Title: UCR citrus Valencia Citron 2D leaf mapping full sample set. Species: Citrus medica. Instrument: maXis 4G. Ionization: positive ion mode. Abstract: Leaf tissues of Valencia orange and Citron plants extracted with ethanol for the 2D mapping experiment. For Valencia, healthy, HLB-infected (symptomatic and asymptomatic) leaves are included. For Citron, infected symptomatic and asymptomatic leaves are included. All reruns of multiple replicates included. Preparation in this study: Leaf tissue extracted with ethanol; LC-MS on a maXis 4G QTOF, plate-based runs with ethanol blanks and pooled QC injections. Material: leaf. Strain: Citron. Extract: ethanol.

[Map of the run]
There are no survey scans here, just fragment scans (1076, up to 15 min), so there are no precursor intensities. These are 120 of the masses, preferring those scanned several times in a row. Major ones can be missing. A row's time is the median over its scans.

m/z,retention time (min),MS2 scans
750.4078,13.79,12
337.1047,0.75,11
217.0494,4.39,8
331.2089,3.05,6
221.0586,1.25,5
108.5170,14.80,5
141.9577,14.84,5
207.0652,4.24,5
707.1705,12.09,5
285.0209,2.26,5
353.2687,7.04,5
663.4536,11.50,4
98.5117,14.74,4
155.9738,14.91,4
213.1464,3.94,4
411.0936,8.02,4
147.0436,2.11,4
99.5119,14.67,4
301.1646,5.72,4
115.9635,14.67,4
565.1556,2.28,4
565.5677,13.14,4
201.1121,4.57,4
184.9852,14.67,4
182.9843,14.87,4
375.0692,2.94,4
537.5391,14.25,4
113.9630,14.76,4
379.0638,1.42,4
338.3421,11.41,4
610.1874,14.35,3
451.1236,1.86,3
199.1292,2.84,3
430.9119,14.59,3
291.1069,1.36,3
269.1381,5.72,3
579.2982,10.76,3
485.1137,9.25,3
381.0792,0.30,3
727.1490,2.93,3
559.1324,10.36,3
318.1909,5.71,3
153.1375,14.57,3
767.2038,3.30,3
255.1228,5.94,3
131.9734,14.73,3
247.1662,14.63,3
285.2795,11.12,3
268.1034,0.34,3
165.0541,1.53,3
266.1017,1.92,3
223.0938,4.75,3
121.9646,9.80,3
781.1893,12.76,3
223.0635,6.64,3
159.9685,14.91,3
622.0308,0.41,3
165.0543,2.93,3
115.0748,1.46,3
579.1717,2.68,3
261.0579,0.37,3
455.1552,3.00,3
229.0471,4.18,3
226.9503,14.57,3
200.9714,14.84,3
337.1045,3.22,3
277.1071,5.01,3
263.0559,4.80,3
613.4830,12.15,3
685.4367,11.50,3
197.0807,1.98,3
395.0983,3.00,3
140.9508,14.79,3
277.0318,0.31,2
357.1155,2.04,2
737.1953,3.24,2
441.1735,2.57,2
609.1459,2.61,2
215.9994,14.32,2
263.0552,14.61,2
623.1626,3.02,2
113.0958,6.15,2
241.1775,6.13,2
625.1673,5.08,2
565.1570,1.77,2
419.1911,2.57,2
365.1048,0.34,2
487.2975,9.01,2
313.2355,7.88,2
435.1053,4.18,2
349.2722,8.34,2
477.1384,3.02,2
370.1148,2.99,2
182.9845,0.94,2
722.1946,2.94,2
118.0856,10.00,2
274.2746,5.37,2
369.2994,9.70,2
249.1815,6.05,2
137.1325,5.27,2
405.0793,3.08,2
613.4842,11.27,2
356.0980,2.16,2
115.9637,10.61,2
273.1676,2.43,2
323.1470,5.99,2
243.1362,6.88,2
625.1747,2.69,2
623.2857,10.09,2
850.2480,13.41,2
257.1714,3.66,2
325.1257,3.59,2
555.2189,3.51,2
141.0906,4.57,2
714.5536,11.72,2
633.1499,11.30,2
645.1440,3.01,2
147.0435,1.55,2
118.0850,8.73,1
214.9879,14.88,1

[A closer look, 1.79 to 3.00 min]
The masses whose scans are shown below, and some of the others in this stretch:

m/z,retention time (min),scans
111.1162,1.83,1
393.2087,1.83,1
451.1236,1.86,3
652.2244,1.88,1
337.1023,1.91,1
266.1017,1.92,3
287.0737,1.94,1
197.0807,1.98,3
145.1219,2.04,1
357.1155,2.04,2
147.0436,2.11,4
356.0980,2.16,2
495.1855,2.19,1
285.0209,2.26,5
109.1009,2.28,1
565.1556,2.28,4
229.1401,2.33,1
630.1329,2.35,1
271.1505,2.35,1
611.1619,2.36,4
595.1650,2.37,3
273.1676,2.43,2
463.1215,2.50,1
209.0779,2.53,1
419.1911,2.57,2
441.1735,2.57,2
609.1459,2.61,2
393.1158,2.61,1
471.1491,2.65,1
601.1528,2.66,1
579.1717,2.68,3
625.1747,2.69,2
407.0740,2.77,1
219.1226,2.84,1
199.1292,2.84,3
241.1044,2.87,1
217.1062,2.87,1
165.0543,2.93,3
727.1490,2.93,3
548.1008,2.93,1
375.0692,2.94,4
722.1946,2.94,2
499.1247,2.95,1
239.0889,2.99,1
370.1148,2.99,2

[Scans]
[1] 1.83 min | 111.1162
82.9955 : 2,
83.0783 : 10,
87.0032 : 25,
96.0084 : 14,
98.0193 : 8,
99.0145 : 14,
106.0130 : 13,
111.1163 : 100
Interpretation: Tentative composition C8H15+. This scan alone may not settle the call.

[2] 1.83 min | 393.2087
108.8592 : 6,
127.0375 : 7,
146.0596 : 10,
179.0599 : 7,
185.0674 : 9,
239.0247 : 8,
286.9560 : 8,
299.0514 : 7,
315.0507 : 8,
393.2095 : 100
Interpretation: Tentative composition C16H34NaO9+. Another ion of the same compound would help confirm this.

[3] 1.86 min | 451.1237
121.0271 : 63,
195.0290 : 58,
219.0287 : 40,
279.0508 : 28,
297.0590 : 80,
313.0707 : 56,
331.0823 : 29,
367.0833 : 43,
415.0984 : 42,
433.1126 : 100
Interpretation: Ion C21H23O11+, likely [M+H]+ of C21H22O11; structure open. Confidence 0.97.
Assigned peaks:
121.0271 = C7H5O2+
195.0290 = C9H7O5+
219.0287 = C11H7O5+
279.0508 = C13H11O7+
297.0590 = C13H13O8+
313.0707 = C17H13O6+
331.0823 = C17H15O7+
367.0833 = C20H15O7+
415.0984 = C21H19O9+
433.1126 = C21H21O10+
Structure candidates for C21H22O11 [M+H]+, most likely first:
6C-glucosyl-2-hydroxynaringenin, O=C(CC(=O)c1c(O)cc(O)c(C2OC(CO)C(O)C(O)C2O)c1O)c1ccc(O)cc1: 0.41
O=C1CC(O)(c2ccc(O)cc2)Oc2c1c(O)cc(O)c2C1OC(CO)C(O)C(O)C1O: 0.08
other: 0.51

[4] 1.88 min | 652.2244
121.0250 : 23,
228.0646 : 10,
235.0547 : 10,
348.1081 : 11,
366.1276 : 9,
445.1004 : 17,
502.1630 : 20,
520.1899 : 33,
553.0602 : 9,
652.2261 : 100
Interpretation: Tentative composition C30H38NO15+. Another ion of the same compound would help confirm this. Confidence 0.68.
Assigned peaks:
228.0646 = C13H10NO3+
348.1081 = C17H18NO7+
652.2261 = C30H38NO15+ precursor

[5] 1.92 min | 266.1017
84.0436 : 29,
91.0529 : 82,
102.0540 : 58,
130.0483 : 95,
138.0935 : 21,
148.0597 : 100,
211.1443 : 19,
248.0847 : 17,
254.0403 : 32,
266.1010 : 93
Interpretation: Ion C13H16NO5+, likely [M+H]+ of C13H15NO5; structure open. Confidence 0.89.
Assigned peaks:
84.0436 = C4H6NO+
91.0529 = C7H7+
102.0540 = C4H8NO2+
130.0483 = C5H8NO3+
148.0597 = C5H10NO4+
266.1010 = C13H16NO5+ precursor
Structure candidates for C13H15NO5 [M+H]+, most likely first:
N-Phenylacetylglutamic acid, O=C(O)CCC(NC(=O)Cc1ccccc1)C(=O)O: 0.23
CC(C(=O)O)C(NC(=O)Cc1ccccc1)C(=O)O (in silico): 0.03
other: 0.74

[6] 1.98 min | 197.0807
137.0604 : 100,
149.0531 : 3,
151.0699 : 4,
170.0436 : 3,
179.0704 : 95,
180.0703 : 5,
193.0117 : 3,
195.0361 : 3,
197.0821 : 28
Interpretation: Ion C10H13O4+, likely [M+H]+ of C10H12O4; structure open. This scan alone may not settle the call. Confidence 0.84.
Assigned peaks:
137.0604 = C8H9O2+
179.0704 = C10H11O3+
197.0821 = C10H13O4+ precursor
Structure candidates for C10H12O4 [M+H]+, most likely first:
Xanthoxylin, COc1cc(O)c(C(C)=O)c(OC)c1: 0.12
4-acetyl-3,5-dihydroxy-6,6-dimethylcyclohexa-2,4-dien-1-one, CC(=O)C1=C(O)C(C)(C)C(=O)C=C1O: 0.05
2-acetyl-2,3,4,5-tetrahydrooxonine-6,9-dione, CC(=O)C1CCCC(=O)C=CC(=O)O1: 0.04
other: 0.79

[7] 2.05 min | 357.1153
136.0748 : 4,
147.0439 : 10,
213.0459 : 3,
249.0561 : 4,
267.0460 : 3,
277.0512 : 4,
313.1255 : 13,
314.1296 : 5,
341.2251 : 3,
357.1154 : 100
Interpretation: Losses from the precursor: CO2 to 313.1255.

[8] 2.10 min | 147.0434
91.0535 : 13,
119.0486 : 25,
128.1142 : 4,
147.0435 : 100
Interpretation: Composition C9H7O2+; not identified further. Confidence 0.92.
Assigned peaks:
91.0535 = C7H7+
119.0486 = C8H7O+
147.0435 = C9H7O2+ precursor

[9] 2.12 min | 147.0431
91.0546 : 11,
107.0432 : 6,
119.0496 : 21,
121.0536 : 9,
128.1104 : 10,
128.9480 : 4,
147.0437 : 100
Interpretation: Tentative composition C9H7O2+. This scan alone may not settle the call. Confidence 0.90.
Assigned peaks:
91.0546 = C7H7+
119.0496 = C8H7O+
147.0437 = C9H7O2+ precursor

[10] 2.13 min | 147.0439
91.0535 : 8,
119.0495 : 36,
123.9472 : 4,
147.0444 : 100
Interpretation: Composition C9H7O2+; not identified further. Confidence 1.00.
Assigned peaks:
91.0535 = C7H7+
119.0495 = C8H7O+
147.0444 = C9H7O2+ precursor

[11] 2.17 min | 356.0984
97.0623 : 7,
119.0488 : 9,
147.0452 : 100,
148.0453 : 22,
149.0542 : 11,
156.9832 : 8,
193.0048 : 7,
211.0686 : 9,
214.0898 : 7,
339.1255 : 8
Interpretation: Tentative composition C15H18NO9+. Another ion of the same compound would help confirm this.

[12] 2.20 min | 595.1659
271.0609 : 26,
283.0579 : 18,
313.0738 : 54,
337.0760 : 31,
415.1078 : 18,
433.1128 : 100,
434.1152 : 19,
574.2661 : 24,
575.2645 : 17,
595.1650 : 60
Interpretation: Composition C27H31O15+; not identified further. Confidence 0.99.
Assigned peaks:
271.0609 = C15H11O5+
283.0579 = C16H11O5+
313.0738 = C10H17O11+
337.0760 = C12H17O11+
415.1078 = C14H23O14+
433.1128 = C21H21O10+
595.1650 = C27H31O15+ precursor

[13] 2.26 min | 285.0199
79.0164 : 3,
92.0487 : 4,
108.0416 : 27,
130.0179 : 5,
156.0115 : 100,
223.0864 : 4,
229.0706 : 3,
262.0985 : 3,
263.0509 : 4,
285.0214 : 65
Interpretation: [M+H]+ of C10H9ClN4O2S, probably Sulfachloropyridazine, Nc1ccc(S(=O)(=O)Nc2ccc(Cl)nn2)cc1. Confidence 0.87.
Assigned peaks:
156.0115 = C6H6NO2S+ (piece *S(=O)(=O)c1ccc(N)cc1)
285.0214 = C10H10ClN4O2S+ precursor
Structure candidates for C10H9ClN4O2S [M+H]+, most likely first:
Sulfachloropyridazine, Nc1ccc(S(=O)(=O)Nc2ccc(Cl)nn2)cc1: 0.87
Sulfaclozine, Nc1ccc(S(=O)(=O)Nc2cncc(Cl)n2)cc1: 0.04
other: 0.09

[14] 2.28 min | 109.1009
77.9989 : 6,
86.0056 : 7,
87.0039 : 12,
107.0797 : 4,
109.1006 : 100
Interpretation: Tentative composition C8H13+. This scan alone may not settle the call.

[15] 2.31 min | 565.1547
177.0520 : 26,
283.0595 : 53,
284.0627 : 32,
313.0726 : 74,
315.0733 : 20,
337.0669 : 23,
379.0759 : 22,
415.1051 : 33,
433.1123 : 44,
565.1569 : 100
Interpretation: Ion C26H29O14+, likely [M+H]+ of C26H28O14; structure open. Confidence 0.76.
Assigned peaks:
283.0595 = C16H11O5+
337.0669 = C19H13O6+
415.1051 = C14H23O14+
433.1123 = C21H21O10+
565.1569 = C26H29O14+ precursor

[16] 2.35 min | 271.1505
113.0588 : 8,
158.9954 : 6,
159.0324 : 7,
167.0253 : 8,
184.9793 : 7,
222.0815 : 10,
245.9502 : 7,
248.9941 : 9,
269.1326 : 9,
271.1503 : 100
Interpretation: Tentative composition C12H24NaO5+. Another ion of the same compound would help confirm this.

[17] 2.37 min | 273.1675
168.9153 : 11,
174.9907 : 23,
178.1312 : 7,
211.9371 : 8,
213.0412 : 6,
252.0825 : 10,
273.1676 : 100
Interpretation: Composition C12H26NaO5+; not identified further. Another ion of the same compound would help confirm this.

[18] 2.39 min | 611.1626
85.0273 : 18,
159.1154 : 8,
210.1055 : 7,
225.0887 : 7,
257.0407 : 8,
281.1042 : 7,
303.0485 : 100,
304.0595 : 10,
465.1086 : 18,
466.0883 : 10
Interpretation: Composition C27H31O16+; not identified further. Confidence 0.99.
Assigned peaks:
85.0273 = C4H5O2+
159.1154 = C12H15+
225.0887 = C15H13O2+
303.0485 = C15H11O7+

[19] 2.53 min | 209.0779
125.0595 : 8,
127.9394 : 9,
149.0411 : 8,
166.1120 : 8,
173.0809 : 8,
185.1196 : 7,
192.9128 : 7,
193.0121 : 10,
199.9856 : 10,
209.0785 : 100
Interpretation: Composition C9H14NaO4+; not identified further. Another ion of the same compound would help confirm this.

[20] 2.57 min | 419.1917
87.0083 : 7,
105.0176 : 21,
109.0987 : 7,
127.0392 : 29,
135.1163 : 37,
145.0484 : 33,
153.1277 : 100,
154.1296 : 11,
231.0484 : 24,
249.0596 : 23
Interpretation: Ion C19H31O10+, likely [M+H]+ of C19H30O10; structure open. Confidence 0.83.
Assigned peaks:
87.0083 = C3H3O3+
105.0176 = C3H5O4+
127.0392 = C6H7O3+
135.1163 = C10H15+
145.0484 = C6H9O4+
153.1277 = C10H17O+
231.0484 = C9H11O7+
249.0596 = C9H13O8+
Structure candidates for C19H30O10 [M+H]+, most likely first:
CC(C)C1=CC(OC2OC(COC(=O)CC(=O)O)C(O)C(O)C2O)C(C)(O)CC1: 0.27
CC(C)C1=C(OC2OC(COC(=O)CC(=O)O)C(O)C(O)C2O)CC(C)(O)CC1: 0.05
other: 0.68

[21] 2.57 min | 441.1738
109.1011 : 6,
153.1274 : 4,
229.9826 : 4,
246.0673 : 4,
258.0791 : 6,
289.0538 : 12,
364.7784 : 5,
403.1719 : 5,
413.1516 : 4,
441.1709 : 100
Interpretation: Comes out with scan 20, and the two masses fit one molecule, C19H30O10, as [M+H]+ there and [M+Na]+ here. So this ion is probably C19H30NaO10+.

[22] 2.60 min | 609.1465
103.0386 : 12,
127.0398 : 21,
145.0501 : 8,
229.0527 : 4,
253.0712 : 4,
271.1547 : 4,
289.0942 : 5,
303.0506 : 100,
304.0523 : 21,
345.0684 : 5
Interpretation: Tentatively CC(O)(CC(=O)O)CC(=O)OCC1OC(Oc2c(-c3ccc(O)c(O)c3)oc3cc(O)cc(O)c3c2=O)C(O)C(O)C1O or a related isomer (C27H28O16, [M+H]+). Confidence 0.52.
Assigned peaks:
103.0386 = C4H7O3+
127.0398 = C6H7O3+
145.0501 = C6H9O4+
303.0506 = C15H11O7+
Structure candidates for C27H28O16 [M+H]+, most likely first:
CC(O)(CC(=O)O)CC(=O)OCC1OC(Oc2c(-c3ccc(O)c(O)c3)oc3cc(O)cc(O)c3c2=O)C(O)C(O)C1O: 0.35
other: 0.65

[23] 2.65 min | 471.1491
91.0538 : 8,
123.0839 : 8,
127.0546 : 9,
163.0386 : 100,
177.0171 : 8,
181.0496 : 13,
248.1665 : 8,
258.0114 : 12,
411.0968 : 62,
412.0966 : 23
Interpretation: Ion C21H27O12+, likely [M+H]+ of C21H26O12; structure open. Confidence 0.77.
Assigned peaks:
91.0538 = C7H7+
127.0546 = C10H7+
163.0386 = C9H7O3+
177.0171 = C9H5O4+
181.0496 = C9H9O4+

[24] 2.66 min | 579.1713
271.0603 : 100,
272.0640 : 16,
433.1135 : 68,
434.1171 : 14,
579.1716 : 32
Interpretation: Tentatively Isorhoifolin, CC1OC(OCC2OC(Oc3cc(O)c4c(=O)cc(-c5ccc(O)cc5)oc4c3)C(O)C(O)C2O)C(O)C(O)C1O or a related isomer (C27H30O14, [M+H]+). Confidence 0.68.
Assigned peaks:
271.0603 = C15H11O5+
433.1135 = C21H21O10+
579.1716 = C27H31O14+ precursor

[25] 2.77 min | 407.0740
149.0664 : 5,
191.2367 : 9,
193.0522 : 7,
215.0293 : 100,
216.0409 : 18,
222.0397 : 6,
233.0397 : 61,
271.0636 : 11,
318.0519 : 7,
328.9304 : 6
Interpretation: Tentative composition C17H20KO9+. This scan alone may not settle the call. Confidence 0.70.
Assigned peaks:
215.0293 = C7H12KO5+
233.0397 = C7H14KO6+

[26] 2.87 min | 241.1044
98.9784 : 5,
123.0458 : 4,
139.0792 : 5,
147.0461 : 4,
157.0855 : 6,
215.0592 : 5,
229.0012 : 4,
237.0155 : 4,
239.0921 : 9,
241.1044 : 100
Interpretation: Composition C10H18NaO5+; not identified further. Another ion of the same compound would help confirm this.

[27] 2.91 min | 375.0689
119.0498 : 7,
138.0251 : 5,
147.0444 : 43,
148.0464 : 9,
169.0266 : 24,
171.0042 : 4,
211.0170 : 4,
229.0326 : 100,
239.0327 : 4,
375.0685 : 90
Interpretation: Ion C16H16NaO9+, likely [M+Na]+ of C16H16O9; structure open. Confidence 0.97.
Assigned peaks:
119.0498 = C8H7O+
147.0444 = C9H7O2+
375.0685 = C16H16NaO9+ precursor
Structure candidates for C16H16O9 [M+Na]+, most likely first:
COC(=O)C(CC(=O)O)C(OC(=O)C=Cc1ccc(O)cc1)C(=O)O (in silico): 0.10
COC(=O)CC(C(=O)O)C(OC(=O)C=Cc1ccc(O)cc1)C(=O)O: 0.09
other: 0.81

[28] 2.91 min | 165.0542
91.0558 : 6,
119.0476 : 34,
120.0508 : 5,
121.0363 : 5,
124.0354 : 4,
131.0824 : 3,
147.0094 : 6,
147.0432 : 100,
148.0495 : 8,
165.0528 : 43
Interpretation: Composition C9H9O3+; not identified further. This scan alone may not settle the call. Confidence 0.98.
Assigned peaks:
119.0476 = C8H7O+
147.0432 = C9H7O2+
165.0528 = C9H9O3+ precursor

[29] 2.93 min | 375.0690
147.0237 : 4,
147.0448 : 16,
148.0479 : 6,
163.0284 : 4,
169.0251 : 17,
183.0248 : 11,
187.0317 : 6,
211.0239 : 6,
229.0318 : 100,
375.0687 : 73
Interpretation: Ion C16H16NaO9+, likely [M+Na]+ of C16H16O9; structure open. Confidence 0.73.
Assigned peaks:
147.0448 = C9H7O2+
169.0251 = C9H6NaO2+
183.0248 = C6H8NaO5+
211.0239 = C9H7O6+
375.0687 = C16H16NaO9+ precursor
Structure candidates for C16H16O9 [M+Na]+, most likely first:
COC(=O)CC(C(=O)O)C(OC(=O)C=Cc1ccc(O)cc1)C(=O)O: 0.14
other: 0.86

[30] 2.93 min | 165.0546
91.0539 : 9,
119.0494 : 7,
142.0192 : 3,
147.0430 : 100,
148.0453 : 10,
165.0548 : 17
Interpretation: Composition C9H9O3+; not identified further. Confidence 1.00.
Assigned peaks:
91.0539 = C7H7+
119.0494 = C8H7O+
147.0430 = C9H7O2+
165.0548 = C9H9O3+ precursor

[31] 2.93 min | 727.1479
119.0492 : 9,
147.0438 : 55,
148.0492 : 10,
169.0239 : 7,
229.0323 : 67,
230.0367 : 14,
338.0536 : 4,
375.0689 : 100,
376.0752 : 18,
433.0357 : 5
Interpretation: Elutes with scan 27, and together they fit one molecule, C16H16O9, as [M+Na]+ there and [2M+Na]+ here. So this ion is probably C32H32NaO18+.
Assigned peaks:
119.0492 = C8H7O+
147.0438 = C9H7O2+

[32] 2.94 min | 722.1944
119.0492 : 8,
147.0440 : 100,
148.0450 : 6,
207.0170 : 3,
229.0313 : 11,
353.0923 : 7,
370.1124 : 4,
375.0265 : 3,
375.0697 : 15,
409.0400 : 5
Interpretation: Ion C32H36NO18+, likely [2M+NH4]+ of C16H16O9; structure open. Another ion of the same compound would help confirm this. Confidence 0.79.
Assigned peaks:
119.0492 = C8H7O+
147.0440 = C9H7O2+
375.0697 = C18H15O9+
409.0400 = C17H13O12+

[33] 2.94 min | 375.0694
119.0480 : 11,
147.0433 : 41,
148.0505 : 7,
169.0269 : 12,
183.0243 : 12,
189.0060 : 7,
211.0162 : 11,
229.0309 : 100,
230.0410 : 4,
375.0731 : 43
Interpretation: Ion C16H16NaO9+, likely [M+Na]+ of C16H16O9; structure open. Confidence 0.96.
Assigned peaks:
119.0480 = C8H7O+
147.0433 = C9H7O2+
183.0243 = C6H8NaO5+
229.0309 = C7H10NaO7+
Structure candidates for C16H16O9 [M+Na]+, most likely first:
COC(=O)C(CC(=O)O)C(OC(=O)C=Cc1ccc(O)cc1)C(=O)O (in silico): 0.10
COC(=O)CC(C(=O)O)C(OC(=O)C=Cc1ccc(O)cc1)C(=O)O: 0.09
other: 0.81

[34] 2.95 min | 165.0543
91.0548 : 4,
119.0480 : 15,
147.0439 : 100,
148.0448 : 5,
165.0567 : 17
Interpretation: Composition C9H9O3+; not identified further. May be an in-source fragment. Confidence 1.00.
Assigned peaks:
119.0480 = C8H7O+
147.0439 = C9H7O2+

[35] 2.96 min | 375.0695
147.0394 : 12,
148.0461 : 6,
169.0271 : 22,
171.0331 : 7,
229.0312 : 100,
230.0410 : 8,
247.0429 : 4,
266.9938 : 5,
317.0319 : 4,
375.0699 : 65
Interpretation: Ion C16H16NaO9+, likely [M+Na]+ of C16H16O9; structure open. Confidence 0.96.
Assigned peaks:
229.0312 = C7H10NaO7+
375.0699 = C16H16NaO9+ precursor
Structure candidates for C16H16O9 [M+Na]+, most likely first:
COC(=O)CC(C(=O)O)C(OC(=O)C=Cc1ccc(O)cc1)C(=O)O: 0.14
COC(=O)C(CC(=O)O)C(OC(=O)C=Cc1ccc(O)cc1)C(=O)O (in silico): 0.06
other: 0.80

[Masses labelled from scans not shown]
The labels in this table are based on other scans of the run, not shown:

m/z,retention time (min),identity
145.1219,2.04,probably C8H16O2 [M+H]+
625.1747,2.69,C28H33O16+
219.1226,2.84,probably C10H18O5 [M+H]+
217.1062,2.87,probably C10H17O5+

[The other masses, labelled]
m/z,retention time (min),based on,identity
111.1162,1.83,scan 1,tentatively C8H15+
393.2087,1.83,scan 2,tentatively C16H34NaO9+
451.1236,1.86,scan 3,probably C21H22O11 [M+H]+
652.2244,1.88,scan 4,tentatively C30H38NO15+
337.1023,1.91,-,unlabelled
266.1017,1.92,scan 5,probably C13H15NO5 [M+H]+
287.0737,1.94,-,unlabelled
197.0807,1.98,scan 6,probably C10H12O4 [M+H]+
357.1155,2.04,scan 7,unlabelled
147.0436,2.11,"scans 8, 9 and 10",C9H7O2+
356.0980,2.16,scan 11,tentatively C15H18NO9+
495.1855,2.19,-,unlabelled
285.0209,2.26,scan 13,"likely Sulfachloropyridazine, C10H9ClN4O2S [M+H]+, often an added standard"
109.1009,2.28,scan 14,tentatively C8H13+
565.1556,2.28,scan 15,probably C26H28O14 [M+H]+
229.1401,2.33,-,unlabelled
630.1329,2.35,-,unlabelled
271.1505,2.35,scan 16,tentatively C12H24NaO5+
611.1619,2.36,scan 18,C27H31O16+
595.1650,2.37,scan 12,C27H31O15+
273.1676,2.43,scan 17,probably C12H26NaO5+
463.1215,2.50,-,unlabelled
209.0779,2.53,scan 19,probably C9H14NaO4+
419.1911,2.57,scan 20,probably C19H30O10 [M+H]+
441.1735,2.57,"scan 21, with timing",probably [M+Na]+ of the molecule that gives 419.1911 (C19H30O10)
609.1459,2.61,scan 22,"tentatively CC(O)(CC(=O)O)CC(=O)OCC1OC(Oc2c(-c3ccc(O)c(O)c3)oc3cc(O)cc(O)c3c2=O)C(O)C(O)C1O or an isomer, C27H28O16 [M+H]+"
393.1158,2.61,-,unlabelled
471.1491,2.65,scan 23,probably C21H26O12 [M+H]+
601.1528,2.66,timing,probably [M+Na]+ of the molecule that gives 579.1717 (tentatively Isorhoifolin or an isomer)
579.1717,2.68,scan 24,"tentatively Isorhoifolin or an isomer, C27H30O14 [M+H]+"
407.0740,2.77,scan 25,tentatively C17H20KO9+
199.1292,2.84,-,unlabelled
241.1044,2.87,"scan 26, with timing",probably [M+Na]+ of the molecule that gives 219.1226 (C10H18O5)
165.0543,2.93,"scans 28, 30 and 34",probably C9H9O3+
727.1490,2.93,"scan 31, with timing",probably [2M+Na]+ of the molecule that gives 375.0692 (C16H16O9)
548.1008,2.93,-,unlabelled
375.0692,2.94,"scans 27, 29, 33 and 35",probably C16H16O9 [M+Na]+
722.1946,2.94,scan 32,probably C16H16O9 [2M+NH4]+
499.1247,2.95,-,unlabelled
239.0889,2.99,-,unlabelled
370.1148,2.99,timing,probably [M+NH4]+ of the molecule that gives 375.0692 (C16H16O9)

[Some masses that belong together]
- At 2.57 min, 2 masses probably come from one molecule, C19H30O10: 419.1911 [M+H]+ and 441.1735 [M+Na]+.
- At 2.68 min, 2 masses probably come from one molecule, tentatively Isorhoifolin or an isomer (C27H30O14): 579.1717 [M+H]+ and 601.1528 [M+Na]+.
- At 2.84 min, 2 masses probably come from one molecule, C10H18O5: 219.1226 [M+H]+ and 241.1044 [M+Na]+.
- At 2.94 min, 3 masses probably come from one molecule, C16H16O9: 375.0692 [M+Na]+, 370.1148 [M+NH4]+ and 727.1490 [2M+Na]+.